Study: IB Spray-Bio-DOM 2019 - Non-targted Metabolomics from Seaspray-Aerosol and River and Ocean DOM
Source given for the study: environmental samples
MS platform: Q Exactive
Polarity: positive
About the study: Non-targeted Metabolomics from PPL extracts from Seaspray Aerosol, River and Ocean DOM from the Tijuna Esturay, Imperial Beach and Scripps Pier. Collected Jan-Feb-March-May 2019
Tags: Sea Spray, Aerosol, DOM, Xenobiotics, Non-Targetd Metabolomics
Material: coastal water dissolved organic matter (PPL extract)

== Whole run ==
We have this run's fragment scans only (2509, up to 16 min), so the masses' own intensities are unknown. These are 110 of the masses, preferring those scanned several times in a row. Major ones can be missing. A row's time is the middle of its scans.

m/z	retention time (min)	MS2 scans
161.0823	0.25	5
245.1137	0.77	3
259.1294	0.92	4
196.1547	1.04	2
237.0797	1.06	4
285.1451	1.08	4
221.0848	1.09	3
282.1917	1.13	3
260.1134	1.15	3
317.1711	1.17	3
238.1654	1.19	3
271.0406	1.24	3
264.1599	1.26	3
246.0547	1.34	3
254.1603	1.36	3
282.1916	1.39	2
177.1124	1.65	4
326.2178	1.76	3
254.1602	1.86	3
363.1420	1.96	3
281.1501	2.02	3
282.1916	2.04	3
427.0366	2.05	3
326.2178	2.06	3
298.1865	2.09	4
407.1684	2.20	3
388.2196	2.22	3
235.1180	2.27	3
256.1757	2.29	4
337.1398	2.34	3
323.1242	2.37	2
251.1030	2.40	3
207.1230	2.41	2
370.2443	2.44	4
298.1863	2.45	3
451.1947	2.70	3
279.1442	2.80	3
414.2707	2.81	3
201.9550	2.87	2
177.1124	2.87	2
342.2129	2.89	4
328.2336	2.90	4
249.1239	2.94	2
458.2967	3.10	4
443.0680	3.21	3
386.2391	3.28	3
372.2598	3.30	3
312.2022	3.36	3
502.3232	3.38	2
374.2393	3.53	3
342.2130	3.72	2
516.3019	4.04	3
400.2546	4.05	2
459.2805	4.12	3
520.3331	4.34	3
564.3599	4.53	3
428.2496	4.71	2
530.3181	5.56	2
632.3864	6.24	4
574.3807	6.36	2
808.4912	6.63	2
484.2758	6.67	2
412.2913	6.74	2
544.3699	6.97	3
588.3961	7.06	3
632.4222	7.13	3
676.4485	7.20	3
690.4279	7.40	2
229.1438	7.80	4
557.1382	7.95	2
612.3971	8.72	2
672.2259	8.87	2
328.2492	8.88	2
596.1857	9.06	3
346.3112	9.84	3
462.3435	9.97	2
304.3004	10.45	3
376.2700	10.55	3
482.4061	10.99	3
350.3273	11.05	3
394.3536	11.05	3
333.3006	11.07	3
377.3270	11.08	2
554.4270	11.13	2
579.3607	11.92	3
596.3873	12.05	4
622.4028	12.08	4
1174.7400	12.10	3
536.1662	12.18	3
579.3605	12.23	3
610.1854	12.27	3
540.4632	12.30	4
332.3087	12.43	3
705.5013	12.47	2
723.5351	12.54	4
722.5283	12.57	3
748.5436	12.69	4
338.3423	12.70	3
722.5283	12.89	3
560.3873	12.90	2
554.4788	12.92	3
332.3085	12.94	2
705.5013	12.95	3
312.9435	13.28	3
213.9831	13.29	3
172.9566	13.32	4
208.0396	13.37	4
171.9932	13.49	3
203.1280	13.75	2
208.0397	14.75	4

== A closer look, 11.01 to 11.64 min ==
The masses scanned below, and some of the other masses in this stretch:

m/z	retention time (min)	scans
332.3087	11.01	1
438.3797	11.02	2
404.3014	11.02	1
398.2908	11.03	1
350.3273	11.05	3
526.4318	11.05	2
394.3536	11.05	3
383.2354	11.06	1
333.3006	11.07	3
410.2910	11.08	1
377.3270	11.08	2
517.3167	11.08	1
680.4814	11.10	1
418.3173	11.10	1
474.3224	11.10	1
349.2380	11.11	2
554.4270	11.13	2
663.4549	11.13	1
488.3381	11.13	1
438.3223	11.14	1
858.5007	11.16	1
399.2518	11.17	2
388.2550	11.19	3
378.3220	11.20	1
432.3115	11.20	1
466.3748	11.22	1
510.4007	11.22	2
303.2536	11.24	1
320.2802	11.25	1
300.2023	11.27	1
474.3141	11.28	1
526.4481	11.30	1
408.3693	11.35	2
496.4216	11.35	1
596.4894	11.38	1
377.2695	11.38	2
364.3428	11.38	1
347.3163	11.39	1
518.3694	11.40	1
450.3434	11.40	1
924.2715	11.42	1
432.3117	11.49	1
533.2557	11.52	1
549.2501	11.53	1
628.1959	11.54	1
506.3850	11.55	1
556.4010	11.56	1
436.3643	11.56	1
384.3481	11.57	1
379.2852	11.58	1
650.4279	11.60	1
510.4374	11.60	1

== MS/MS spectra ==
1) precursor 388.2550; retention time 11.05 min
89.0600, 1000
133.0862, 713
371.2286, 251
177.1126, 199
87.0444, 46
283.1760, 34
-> [M+NH4]+ of C16H34O9: Octaethylene glycol, OCCOCCOCCOCCOCCOCCOCCOCCO, or an isomer much like it. Likely class: Organooxygen compounds.
Assigned peaks:
  87.0444: C4H7O2+
  89.0600: C4H9O2+
  177.1126: C8H17O4+
  371.2286: C16H35O9+
Ranked candidates for C16H34O9 [M+NH4]+:
  Octaethylene glycol, OCCOCCOCCOCCOCCOCCOCCOCCO (45%)
  something else (55%)

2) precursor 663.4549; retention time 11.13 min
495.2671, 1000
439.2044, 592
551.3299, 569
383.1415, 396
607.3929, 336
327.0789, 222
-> Tris(2,4-di-tert-butylphenyl)phosphate, C42H63O4P, [M+H]+, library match (level 2). SMILES CC(C)(C)c1ccc(OP(=O)(Oc2ccc(C(C)(C)C)cc2C(C)(C)C)Oc2ccc(C(C)(C)C)cc2C(C)(C)C)c(C(C)(C)C)c1.
Assigned peaks:
  383.1415: C22H24O4P+
  439.2044: C26H32O4P+
  495.2671: C30H40O4P+
  551.3299: C34H48O4P+
  607.3929: C38H56O4P+

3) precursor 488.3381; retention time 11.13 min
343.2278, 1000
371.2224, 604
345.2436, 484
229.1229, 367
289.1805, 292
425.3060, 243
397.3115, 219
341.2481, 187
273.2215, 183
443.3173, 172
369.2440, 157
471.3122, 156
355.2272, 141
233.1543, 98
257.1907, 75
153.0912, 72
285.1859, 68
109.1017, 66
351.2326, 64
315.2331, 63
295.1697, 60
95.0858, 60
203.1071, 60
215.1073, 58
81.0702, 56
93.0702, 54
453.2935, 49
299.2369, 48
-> The ion is C29H46NO5+.
Assigned peaks:
  81.0702: C6H9+
  93.0702: C7H9+
  95.0858: C7H11+
  109.1017: C8H13+
  153.0912: C9H13O2+
  203.1071: C13H15O2+
  215.1073: C14H15O2+
  229.1229: C15H17O2+
  233.1543: C15H21O2+
  257.1907: C18H25O+
  273.2215: C19H29O+
  285.1859: C19H25O2+
  289.1805: C18H25O3+
  299.2369: C21H31O+
  315.2331: C21H31O2+
  341.2481: C23H33O2+
  343.2278: C22H31O3+
  345.2436: C22H33O3+
  355.2272: C23H31O3+
  369.2440: C24H33O3+
  371.2224: C23H31O4+
  397.3115: C27H41O2+
  425.3060: C28H41O3+
  443.3173: C28H43O4+
  471.3122: C29H43O5+

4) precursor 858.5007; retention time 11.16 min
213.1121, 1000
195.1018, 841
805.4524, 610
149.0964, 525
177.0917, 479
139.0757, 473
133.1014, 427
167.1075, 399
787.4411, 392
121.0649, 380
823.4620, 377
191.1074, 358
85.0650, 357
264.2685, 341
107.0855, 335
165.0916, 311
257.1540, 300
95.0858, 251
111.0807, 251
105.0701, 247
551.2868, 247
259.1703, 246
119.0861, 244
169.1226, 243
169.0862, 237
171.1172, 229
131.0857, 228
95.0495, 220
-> The ion is C47H72NO13+.
Assigned peaks:
  85.0650: C5H9O+
  95.0495: C6H7O+
  95.0858: C7H11+
  105.0701: C8H9+
  107.0855: C8H11+
  111.0807: C7H11O+
  119.0861: C9H11+
  121.0649: C8H9O+
  131.0857: C10H11+
  139.0757: C8H11O2+
  149.0964: C10H13O+
  165.0916: C10H13O2+
  167.1075: C10H15O2+
  169.0862: C9H13O3+
  169.1226: C10H17O2+
  171.1172: C13H15+
  177.0917: C11H13O2+
  191.1074: C12H15O2+
  195.1018: C11H15O3+
  213.1121: C11H17O4+
  257.1540: C17H21O2+
  259.1703: C17H23O2+
  264.2685: C18H34N+
  551.2868: C29H43O10+
  787.4411: C47H63O10+
  805.4524: C47H65O11+
  823.4620: C47H67O12+

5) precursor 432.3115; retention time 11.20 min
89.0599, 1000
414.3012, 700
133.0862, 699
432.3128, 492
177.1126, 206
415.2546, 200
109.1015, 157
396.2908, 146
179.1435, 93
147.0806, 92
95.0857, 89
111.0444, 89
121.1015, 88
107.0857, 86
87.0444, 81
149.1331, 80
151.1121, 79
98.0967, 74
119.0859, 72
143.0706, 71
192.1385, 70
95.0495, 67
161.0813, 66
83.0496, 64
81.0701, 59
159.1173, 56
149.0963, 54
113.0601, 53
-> The ion is C26H42NO4+.
Assigned peaks:
  81.0701: C6H9+
  83.0496: C5H7O+
  87.0444: C4H7O2+
  95.0495: C6H7O+
  95.0857: C7H11+
  98.0967: C6H12N+
  107.0857: C8H11+
  109.1015: C8H13+
  111.0444: C6H7O2+
  113.0601: C6H9O2+
  119.0859: C9H11+
  121.1015: C9H13+
  143.0706: C7H11O3+
  147.0806: C10H11O+
  149.0963: C10H13O+
  149.1331: C11H17+
  151.1121: C10H15O+
  159.1173: C12H15+
  161.0813: C7H13O4+
  179.1435: C12H19O+
  192.1385: C12H18NO+
  396.2908: C26H38NO2+
  414.3012: C26H40NO3+
  432.3128: C26H42NO4+ precursor

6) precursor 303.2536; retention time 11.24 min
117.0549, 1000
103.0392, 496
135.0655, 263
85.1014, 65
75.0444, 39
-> C17H35O4+; most likely C17H34O4 as [M+H]+. No structure assigned.
Assigned peaks:
  85.1014: C6H13+
  103.0392: C4H7O3+
  117.0549: C5H9O3+
  135.0655: C5H11O4+

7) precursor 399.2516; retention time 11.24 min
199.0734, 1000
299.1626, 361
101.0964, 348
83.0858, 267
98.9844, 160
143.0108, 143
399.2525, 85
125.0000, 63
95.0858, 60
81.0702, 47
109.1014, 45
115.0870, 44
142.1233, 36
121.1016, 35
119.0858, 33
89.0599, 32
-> [M+H]+ of C18H39O7P. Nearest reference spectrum Tri(butoxyethyl)phosphate, CCCCOCCOP(=O)(OCCOCCCC)OCCOCCCC; the fit is partial, so an isomer is as likely.
Assigned peaks:
  83.0858: C6H11+
  98.9844: H4O4P+
  101.0964: C6H13O+
  125.0000: C2H6O4P+
  143.0108: C2H8O5P+
  199.0734: C6H16O5P+
  299.1626: C12H28O6P+
  399.2525: C18H40O7P+ precursor

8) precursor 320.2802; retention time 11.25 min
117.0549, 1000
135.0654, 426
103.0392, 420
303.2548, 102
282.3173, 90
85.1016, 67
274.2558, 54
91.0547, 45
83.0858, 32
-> Comes out with scan 6, and together they fit one molecule, C17H34O4, as [M+H]+ there and [M+NH4]+ here. So this ion is probably C17H38NO4+.
Assigned peaks:
  85.1016: C6H13+
  91.0547: C7H7+
  103.0392: C4H7O3+
  117.0549: C5H9O3+
  135.0654: C5H11O4+
Ranked candidates for C17H34O4 [M+NH4]+:
  methyl 2-(2-dodecoxyethoxy)acetate, CCCCCCCCCCCCOCCOCC(=O)OC (42%)
  something else (58%)

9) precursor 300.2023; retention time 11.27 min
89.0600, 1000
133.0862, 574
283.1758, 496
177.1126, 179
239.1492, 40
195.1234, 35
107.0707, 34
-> [M+NH4]+ of C12H26O7: Hexaethylene glycol, OCCOCCOCCOCCOCCOCCO, or an isomer much like it. Likely class: Organooxygen compounds.
Assigned peaks:
  89.0600: C4H9O2+
  283.1758: C12H27O7+
Ranked candidates for C12H26O7 [M+NH4]+:
  Hexaethylene glycol, OCCOCCOCCOCCOCCOCCO (47%)
  something else (53%)

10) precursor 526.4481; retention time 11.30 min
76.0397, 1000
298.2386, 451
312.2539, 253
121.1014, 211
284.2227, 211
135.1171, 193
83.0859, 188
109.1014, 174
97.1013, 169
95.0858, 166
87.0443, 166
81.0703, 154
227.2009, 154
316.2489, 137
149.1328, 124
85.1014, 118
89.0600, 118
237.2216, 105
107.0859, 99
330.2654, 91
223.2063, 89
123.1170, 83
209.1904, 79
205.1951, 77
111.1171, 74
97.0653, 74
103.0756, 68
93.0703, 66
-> The ion is C31H60NO5+.
Assigned peaks:
  76.0397: C2H6NO2+
  81.0703: C6H9+
  83.0859: C6H11+
  85.1014: C6H13+
  87.0443: C4H7O2+
  93.0703: C7H9+
  95.0858: C7H11+
  97.0653: C6H9O+
  97.1013: C7H13+
  103.0756: C5H11O2+
  107.0859: C8H11+
  109.1014: C8H13+
  111.1171: C8H15+
  121.1014: C9H13+
  123.1170: C9H15+
  135.1171: C10H15+
  149.1328: C11H17+
  205.1951: C15H25+
  209.1904: C14H25O+
  223.2063: C15H27O+
  227.2009: C14H27O2+
  237.2216: C16H29O+
  284.2227: C16H30NO3+
  298.2386: C17H32NO3+
  312.2539: C18H34NO3+
  316.2489: C17H34NO4+
  330.2654: C18H36NO4+

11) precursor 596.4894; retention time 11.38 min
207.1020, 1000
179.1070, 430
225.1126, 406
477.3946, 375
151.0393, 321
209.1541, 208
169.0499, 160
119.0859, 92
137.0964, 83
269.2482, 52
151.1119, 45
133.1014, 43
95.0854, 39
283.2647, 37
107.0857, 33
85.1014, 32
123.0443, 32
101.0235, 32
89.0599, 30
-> C35H66NO6+; most likely C35H62O6 as [M+NH4]+. No structure assigned.
Assigned peaks:
  119.0859: C9H11+
  137.0964: C9H13O+
  151.0393: C8H7O3+
  151.1119: C10H15O+
  169.0499: C8H9O4+
  179.1070: C11H15O2+
  207.1020: C12H15O3+
  209.1541: C13H21O2+
  225.1126: C12H17O4+
  269.2482: C17H33O2+
  477.3946: C30H53O4+

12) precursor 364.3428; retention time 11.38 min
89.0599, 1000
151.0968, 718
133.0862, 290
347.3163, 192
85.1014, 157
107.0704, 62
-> Tentatively 2-[2-(2-tetradecoxyethoxy)ethoxy]ethanol, CCCCCCCCCCCCCCOCCOCCOCCO or a related isomer (C20H42O4, [M+NH4]+). Likely class: Organooxygen compounds.
Assigned peaks:
  85.1014: C6H13+
  107.0704: C4H11O3+
  151.0968: C6H15O4+
  347.3163: C20H43O4+
Ranked candidates for C20H42O4 [M+NH4]+:
  2-[2-(2-tetradecoxyethoxy)ethoxy]ethanol, CCCCCCCCCCCCCCOCCOCCOCCO (45%)
  something else (55%)

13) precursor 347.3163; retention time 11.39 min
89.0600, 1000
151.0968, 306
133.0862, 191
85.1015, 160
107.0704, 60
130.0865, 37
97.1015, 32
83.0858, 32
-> Elutes with scan 12, and together they fit one molecule, C20H42O4, as [M+NH4]+ there and [M+H]+ here. So this ion is probably C20H43O4+.
Assigned peaks:
  85.1015: C6H13+
  107.0704: C4H11O3+
  151.0968: C6H15O4+

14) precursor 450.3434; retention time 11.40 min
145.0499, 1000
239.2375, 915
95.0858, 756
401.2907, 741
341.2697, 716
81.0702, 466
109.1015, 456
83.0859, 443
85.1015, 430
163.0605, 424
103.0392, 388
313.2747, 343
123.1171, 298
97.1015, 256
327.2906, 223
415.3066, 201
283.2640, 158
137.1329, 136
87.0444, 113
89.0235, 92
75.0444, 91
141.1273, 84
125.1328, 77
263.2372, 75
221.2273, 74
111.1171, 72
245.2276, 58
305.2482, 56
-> C23H48NO7+; most likely C23H44O7 as [M+NH4]+. No structure assigned.
Assigned peaks:
  75.0444: C3H7O2+
  81.0702: C6H9+
  83.0859: C6H11+
  85.1015: C6H13+
  87.0444: C4H7O2+
  89.0235: C3H5O3+
  95.0858: C7H11+
  97.1015: C7H13+
  103.0392: C4H7O3+
  109.1015: C8H13+
  111.1171: C8H15+
  123.1171: C9H15+
  125.1328: C9H17+
  137.1329: C10H17+
  141.1273: C9H17O+
  145.0499: C6H9O4+
  163.0605: C6H11O5+
  221.2273: C16H29+
  239.2375: C16H31O+
  245.2276: C18H29+
  283.2640: C18H35O2+
  305.2482: C20H33O2+
  313.2747: C19H37O3+
  327.2906: C20H39O3+
  341.2697: C20H37O4+
  401.2907: C22H41O6+
  415.3066: C23H43O6+

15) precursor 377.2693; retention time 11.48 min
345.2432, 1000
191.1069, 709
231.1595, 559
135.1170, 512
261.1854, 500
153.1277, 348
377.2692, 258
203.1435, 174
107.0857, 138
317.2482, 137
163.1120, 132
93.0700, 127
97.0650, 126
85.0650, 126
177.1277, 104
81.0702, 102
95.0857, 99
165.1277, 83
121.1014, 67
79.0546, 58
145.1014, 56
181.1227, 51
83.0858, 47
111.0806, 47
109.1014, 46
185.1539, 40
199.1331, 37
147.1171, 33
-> The ion is C23H37O4+.
Assigned peaks:
  79.0546: C6H7+
  81.0702: C6H9+
  83.0858: C6H11+
  85.0650: C5H9O+
  93.0700: C7H9+
  95.0857: C7H11+
  97.0650: C6H9O+
  107.0857: C8H11+
  109.1014: C8H13+
  111.0806: C7H11O+
  121.1014: C9H13+
  135.1170: C10H15+
  145.1014: C11H13+
  153.1277: C10H17O+
  163.1120: C11H15O+
  165.1277: C11H17O+
  177.1277: C12H17O+
  181.1227: C11H17O2+
  185.1539: C11H21O2+
  191.1069: C12H15O2+
  203.1435: C14H19O+
  231.1595: C12H23O4+
  261.1854: C17H25O2+
  317.2482: C21H33O2+
  345.2432: C22H33O3+
  377.2692: C23H37O4+ precursor

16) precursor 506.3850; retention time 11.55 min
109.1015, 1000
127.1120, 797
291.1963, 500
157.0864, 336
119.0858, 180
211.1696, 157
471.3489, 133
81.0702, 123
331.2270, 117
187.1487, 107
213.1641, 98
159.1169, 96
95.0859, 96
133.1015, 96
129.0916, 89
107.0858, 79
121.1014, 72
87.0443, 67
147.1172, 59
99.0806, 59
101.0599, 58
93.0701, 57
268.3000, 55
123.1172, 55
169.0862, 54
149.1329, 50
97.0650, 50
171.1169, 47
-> The ion is C30H52NO5+.
Assigned peaks:
  81.0702: C6H9+
  87.0443: C4H7O2+
  93.0701: C7H9+
  95.0859: C7H11+
  97.0650: C6H9O+
  99.0806: C6H11O+
  101.0599: C5H9O2+
  107.0858: C8H11+
  109.1015: C8H13+
  119.0858: C9H11+
  121.1014: C9H13+
  123.1172: C9H15+
  127.1120: C8H15O+
  129.0916: C7H13O2+
  147.1172: C11H15+
  149.1329: C11H17+
  157.0864: C8H13O3+
  159.1169: C12H15+
  169.0862: C9H13O3+
  171.1169: C13H15+
  187.1487: C14H19+
  211.1696: C13H23O2+
  213.1641: C16H21+
  268.3000: C18H38N+
  291.1963: C18H27O3+
  331.2270: C21H31O3+
  471.3489: C30H47O4+

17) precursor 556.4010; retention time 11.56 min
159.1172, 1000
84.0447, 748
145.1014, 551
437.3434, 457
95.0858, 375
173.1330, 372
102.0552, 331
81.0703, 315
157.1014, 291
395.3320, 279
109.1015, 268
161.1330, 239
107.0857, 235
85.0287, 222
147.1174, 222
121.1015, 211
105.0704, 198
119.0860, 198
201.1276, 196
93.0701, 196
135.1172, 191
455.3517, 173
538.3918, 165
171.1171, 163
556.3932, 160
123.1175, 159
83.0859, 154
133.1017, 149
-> The ion is C34H54NO5+.
Assigned peaks:
  81.0703: C6H9+
  83.0859: C6H11+
  84.0447: C4H6NO+
  85.0287: C4H5O2+
  93.0701: C7H9+
  95.0858: C7H11+
  102.0552: C4H8NO2+
  105.0704: C8H9+
  107.0857: C8H11+
  109.1015: C8H13+
  119.0860: C9H11+
  121.1015: C9H13+
  123.1175: C9H15+
  135.1172: C10H15+
  145.1014: C11H13+
  147.1174: C11H15+
  157.1014: C12H13+
  159.1172: C12H15+
  161.1330: C12H17+
  171.1171: C13H15+
  173.1330: C13H17+
  201.1276: C14H17O+
  395.3320: C28H43O+
  437.3434: C30H45O2+
  455.3517: C30H47O3+
  538.3918: C34H52NO4+

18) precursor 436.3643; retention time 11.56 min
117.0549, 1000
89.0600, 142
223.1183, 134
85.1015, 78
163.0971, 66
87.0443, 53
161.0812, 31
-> C23H50NO6+; most likely C23H46O6 as [M+NH4]+. No structure assigned.
Assigned peaks:
  85.1015: C6H13+
  87.0443: C4H7O2+
  117.0549: C5H9O3+
  163.0971: C7H15O4+
  223.1183: C9H19O6+
Ranked candidates for C23H46O6 [M+NH4]+:
  CCCCCCCCCCCCCCOCCOCCOCCOCC(=O)OC (in silico) (20%)
  something else (80%)

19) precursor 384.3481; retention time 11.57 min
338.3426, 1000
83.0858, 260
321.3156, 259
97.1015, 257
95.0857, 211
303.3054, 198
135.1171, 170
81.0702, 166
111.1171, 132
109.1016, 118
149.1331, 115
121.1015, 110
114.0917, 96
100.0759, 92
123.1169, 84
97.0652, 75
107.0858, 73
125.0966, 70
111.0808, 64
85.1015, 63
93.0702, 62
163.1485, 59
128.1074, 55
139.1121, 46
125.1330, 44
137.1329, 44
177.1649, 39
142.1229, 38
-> C23H46NO3+; most likely C23H45NO3 as [M+H]+. No structure assigned.
Assigned peaks:
  81.0702: C6H9+
  83.0858: C6H11+
  85.1015: C6H13+
  93.0702: C7H9+
  95.0857: C7H11+
  97.0652: C6H9O+
  97.1015: C7H13+
  100.0759: C5H10NO+
  107.0858: C8H11+
  109.1016: C8H13+
  111.0808: C7H11O+
  111.1171: C8H15+
  114.0917: C6H12NO+
  121.1015: C9H13+
  123.1169: C9H15+
  125.0966: C8H13O+
  125.1330: C9H17+
  128.1074: C7H14NO+
  135.1171: C10H15+
  137.1329: C10H17+
  139.1121: C9H15O+
  149.1331: C11H17+
  163.1485: C12H19+
  303.3054: C22H39+
  321.3156: C22H41O+
  338.3426: C22H44NO+
Ranked candidates for C23H45NO3 [M+H]+:
  23-amino-23-oxotricosanoic acid, NC(=O)CCCCCCCCCCCCCCCCCCCCCC(=O)O (14%)
  something else (86%)

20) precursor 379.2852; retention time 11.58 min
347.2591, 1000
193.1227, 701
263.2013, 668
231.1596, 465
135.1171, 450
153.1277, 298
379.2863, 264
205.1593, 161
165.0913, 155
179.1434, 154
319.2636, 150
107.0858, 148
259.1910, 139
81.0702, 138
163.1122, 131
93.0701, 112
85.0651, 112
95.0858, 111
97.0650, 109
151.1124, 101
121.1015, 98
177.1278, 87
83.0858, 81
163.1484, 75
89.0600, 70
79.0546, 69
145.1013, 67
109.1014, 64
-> The ion is C23H39O4+.
Assigned peaks:
  79.0546: C6H7+
  81.0702: C6H9+
  83.0858: C6H11+
  85.0651: C5H9O+
  93.0701: C7H9+
  95.0858: C7H11+
  97.0650: C6H9O+
  107.0858: C8H11+
  109.1014: C8H13+
  121.1015: C9H13+
  135.1171: C10H15+
  145.1013: C11H13+
  151.1124: C10H15O+
  153.1277: C10H17O+
  163.1122: C11H15O+
  163.1484: C12H19+
  165.0913: C10H13O2+
  177.1278: C12H17O+
  179.1434: C12H19O+
  193.1227: C12H17O2+
  205.1593: C14H21O+
  231.1596: C12H23O4+
  259.1910: C14H27O4+
  263.2013: C17H27O2+
  319.2636: C21H35O2+
  347.2591: C22H35O3+
  379.2863: C23H39O4+ precursor

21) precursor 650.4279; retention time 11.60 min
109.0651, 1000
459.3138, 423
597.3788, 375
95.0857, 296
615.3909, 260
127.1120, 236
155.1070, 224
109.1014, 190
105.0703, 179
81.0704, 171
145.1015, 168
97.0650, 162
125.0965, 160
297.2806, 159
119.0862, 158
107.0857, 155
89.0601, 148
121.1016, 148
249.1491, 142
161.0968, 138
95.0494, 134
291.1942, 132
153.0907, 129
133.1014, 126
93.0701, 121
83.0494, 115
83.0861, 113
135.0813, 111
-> C36H60NO9+; most likely C36H56O9 as [M+NH4]+. No structure assigned.
Assigned peaks:
  81.0704: C6H9+
  83.0494: C5H7O+
  83.0861: C6H11+
  93.0701: C7H9+
  95.0494: C6H7O+
  95.0857: C7H11+
  97.0650: C6H9O+
  105.0703: C8H9+
  107.0857: C8H11+
  109.0651: C7H9O+
  109.1014: C8H13+
  119.0862: C9H11+
  121.1016: C9H13+
  125.0965: C8H13O+
  127.1120: C8H15O+
  135.0813: C9H11O+
  145.1015: C11H13+
  153.0907: C9H13O2+
  155.1070: C9H15O2+
  161.0968: C11H13O+
  249.1491: C15H21O3+
  597.3788: C36H53O7+
  615.3909: C36H55O8+

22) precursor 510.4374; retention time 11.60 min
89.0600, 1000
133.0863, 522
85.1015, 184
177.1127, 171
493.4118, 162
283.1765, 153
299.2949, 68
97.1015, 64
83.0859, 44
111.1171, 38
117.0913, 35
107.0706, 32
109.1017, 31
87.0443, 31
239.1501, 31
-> C27H60NO7+; most likely C27H56O7 as [M+NH4]+. No structure assigned. Likely class: Organooxygen compounds.
Assigned peaks:
  83.0859: C6H11+
  85.1015: C6H13+
  97.1015: C7H13+
  283.1765: C12H27O7+
  493.4118: C27H57O7+
Ranked candidates for C27H56O7 [M+NH4]+:
  CCCCCCCCCCCCCCCOCCOCCOCCOCCOCCOCCO (50%)
  something else (50%)

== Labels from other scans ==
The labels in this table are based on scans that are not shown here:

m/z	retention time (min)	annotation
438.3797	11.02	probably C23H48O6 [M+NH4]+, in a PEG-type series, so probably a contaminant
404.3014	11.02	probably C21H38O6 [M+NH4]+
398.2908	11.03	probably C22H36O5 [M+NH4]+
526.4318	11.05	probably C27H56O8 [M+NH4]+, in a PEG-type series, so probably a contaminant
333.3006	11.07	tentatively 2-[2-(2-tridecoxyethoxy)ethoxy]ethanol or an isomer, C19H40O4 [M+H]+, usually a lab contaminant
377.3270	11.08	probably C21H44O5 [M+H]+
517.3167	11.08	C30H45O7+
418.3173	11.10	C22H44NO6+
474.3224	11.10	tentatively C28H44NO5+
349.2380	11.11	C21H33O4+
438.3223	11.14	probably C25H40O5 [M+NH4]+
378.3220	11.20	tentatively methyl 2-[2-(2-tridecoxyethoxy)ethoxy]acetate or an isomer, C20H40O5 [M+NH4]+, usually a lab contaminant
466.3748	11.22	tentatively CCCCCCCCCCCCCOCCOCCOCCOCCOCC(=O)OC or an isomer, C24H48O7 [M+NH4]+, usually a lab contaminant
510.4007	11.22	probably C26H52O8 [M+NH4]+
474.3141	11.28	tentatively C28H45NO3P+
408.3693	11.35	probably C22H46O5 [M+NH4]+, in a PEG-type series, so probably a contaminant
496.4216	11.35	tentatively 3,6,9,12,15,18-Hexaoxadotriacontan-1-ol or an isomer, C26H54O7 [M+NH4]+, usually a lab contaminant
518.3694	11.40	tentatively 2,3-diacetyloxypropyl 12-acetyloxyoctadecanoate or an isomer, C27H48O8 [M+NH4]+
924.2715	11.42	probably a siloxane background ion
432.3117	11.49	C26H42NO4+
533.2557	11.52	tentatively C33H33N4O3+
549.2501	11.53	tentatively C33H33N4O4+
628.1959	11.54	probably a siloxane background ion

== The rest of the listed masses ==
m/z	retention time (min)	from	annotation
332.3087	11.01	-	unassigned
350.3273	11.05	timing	probably [M+NH4]+ of the molecule that gives 333.3006 (tentatively 2-[2-(2-tridecoxyethoxy)ethoxy]ethanol or an isomer), usually a lab contaminant
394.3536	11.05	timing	probably [M+NH4]+ of the molecule that gives 377.3270 (C21H44O5)
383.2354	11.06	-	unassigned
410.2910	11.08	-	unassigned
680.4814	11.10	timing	probably [M+NH4]+ of the molecule that gives 663.4549 (putatively Tris(2,4-di-tert-butylphenyl)phosphate), usually a lab contaminant
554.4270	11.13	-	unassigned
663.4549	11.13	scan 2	putatively Tris(2,4-di-tert-butylphenyl)phosphate, C42H63O4P [M+H]+, usually a lab contaminant
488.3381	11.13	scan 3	C29H46NO5+
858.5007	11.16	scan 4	C47H72NO13+
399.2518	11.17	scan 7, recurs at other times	tentatively Tri(butoxyethyl)phosphate or an isomer, C18H39O7P [M+H]+, usually a lab contaminant (perhaps background, or a peak's tail)
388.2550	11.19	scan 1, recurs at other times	Octaethylene glycol or an isomer, C16H34O9 [M+NH4]+, usually a lab contaminant (perhaps background, or a peak's tail)
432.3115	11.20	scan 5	C26H42NO4+
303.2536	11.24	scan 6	probably C17H34O4 [M+H]+
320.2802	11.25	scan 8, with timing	probably [M+NH4]+ of the molecule that gives 303.2536 (C17H34O4)
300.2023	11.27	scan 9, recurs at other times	Hexaethylene glycol or an isomer, C12H26O7 [M+NH4]+, usually a lab contaminant (perhaps background, or a peak's tail)
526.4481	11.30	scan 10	C31H60NO5+
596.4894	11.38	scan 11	probably C35H62O6 [M+NH4]+
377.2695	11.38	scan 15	C23H37O4+
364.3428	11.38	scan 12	tentatively 2-[2-(2-tetradecoxyethoxy)ethoxy]ethanol or an isomer, C20H42O4 [M+NH4]+, usually a lab contaminant
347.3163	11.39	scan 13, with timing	probably [M+H]+ of the molecule that gives 364.3428 (tentatively 2-[2-(2-tetradecoxyethoxy)ethoxy]ethanol or an isomer), usually a lab contaminant
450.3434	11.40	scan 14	probably C23H44O7 [M+NH4]+
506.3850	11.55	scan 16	C30H52NO5+
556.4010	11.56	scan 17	C34H54NO5+
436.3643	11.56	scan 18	probably C23H46O6 [M+NH4]+
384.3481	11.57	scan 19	probably C23H45NO3 [M+H]+
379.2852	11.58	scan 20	C23H39O4+
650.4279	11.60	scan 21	probably C36H56O9 [M+NH4]+
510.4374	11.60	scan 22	probably C27H56O7 [M+NH4]+

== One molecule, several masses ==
- At 11.07 min, 2 masses probably come from one molecule, tentatively 2-[2-(2-tridecoxyethoxy)ethoxy]ethanol or an isomer (C19H40O4), usually a lab contaminant: 333.3006 [M+H]+ and 350.3273 [M+NH4]+.
- At 11.08 min, 2 masses probably come from one molecule, C21H44O5: 377.3270 [M+H]+ and 394.3536 [M+NH4]+.
- At 11.13 min, 2 masses probably come from one molecule, putatively Tris(2,4-di-tert-butylphenyl)phosphate (C42H63O4P), usually a lab contaminant: 663.4549 [M+H]+ and 680.4814 [M+NH4]+.
- At 11.24 min, 2 masses probably come from one molecule, C17H34O4: 303.2536 [M+H]+ and 320.2802 [M+NH4]+.
- At 11.38 min, 2 masses probably come from one molecule, tentatively 2-[2-(2-tetradecoxyethoxy)ethoxy]ethanol or an isomer (C20H42O4), usually a lab contaminant: 364.3428 [M+NH4]+ and 347.3163 [M+H]+.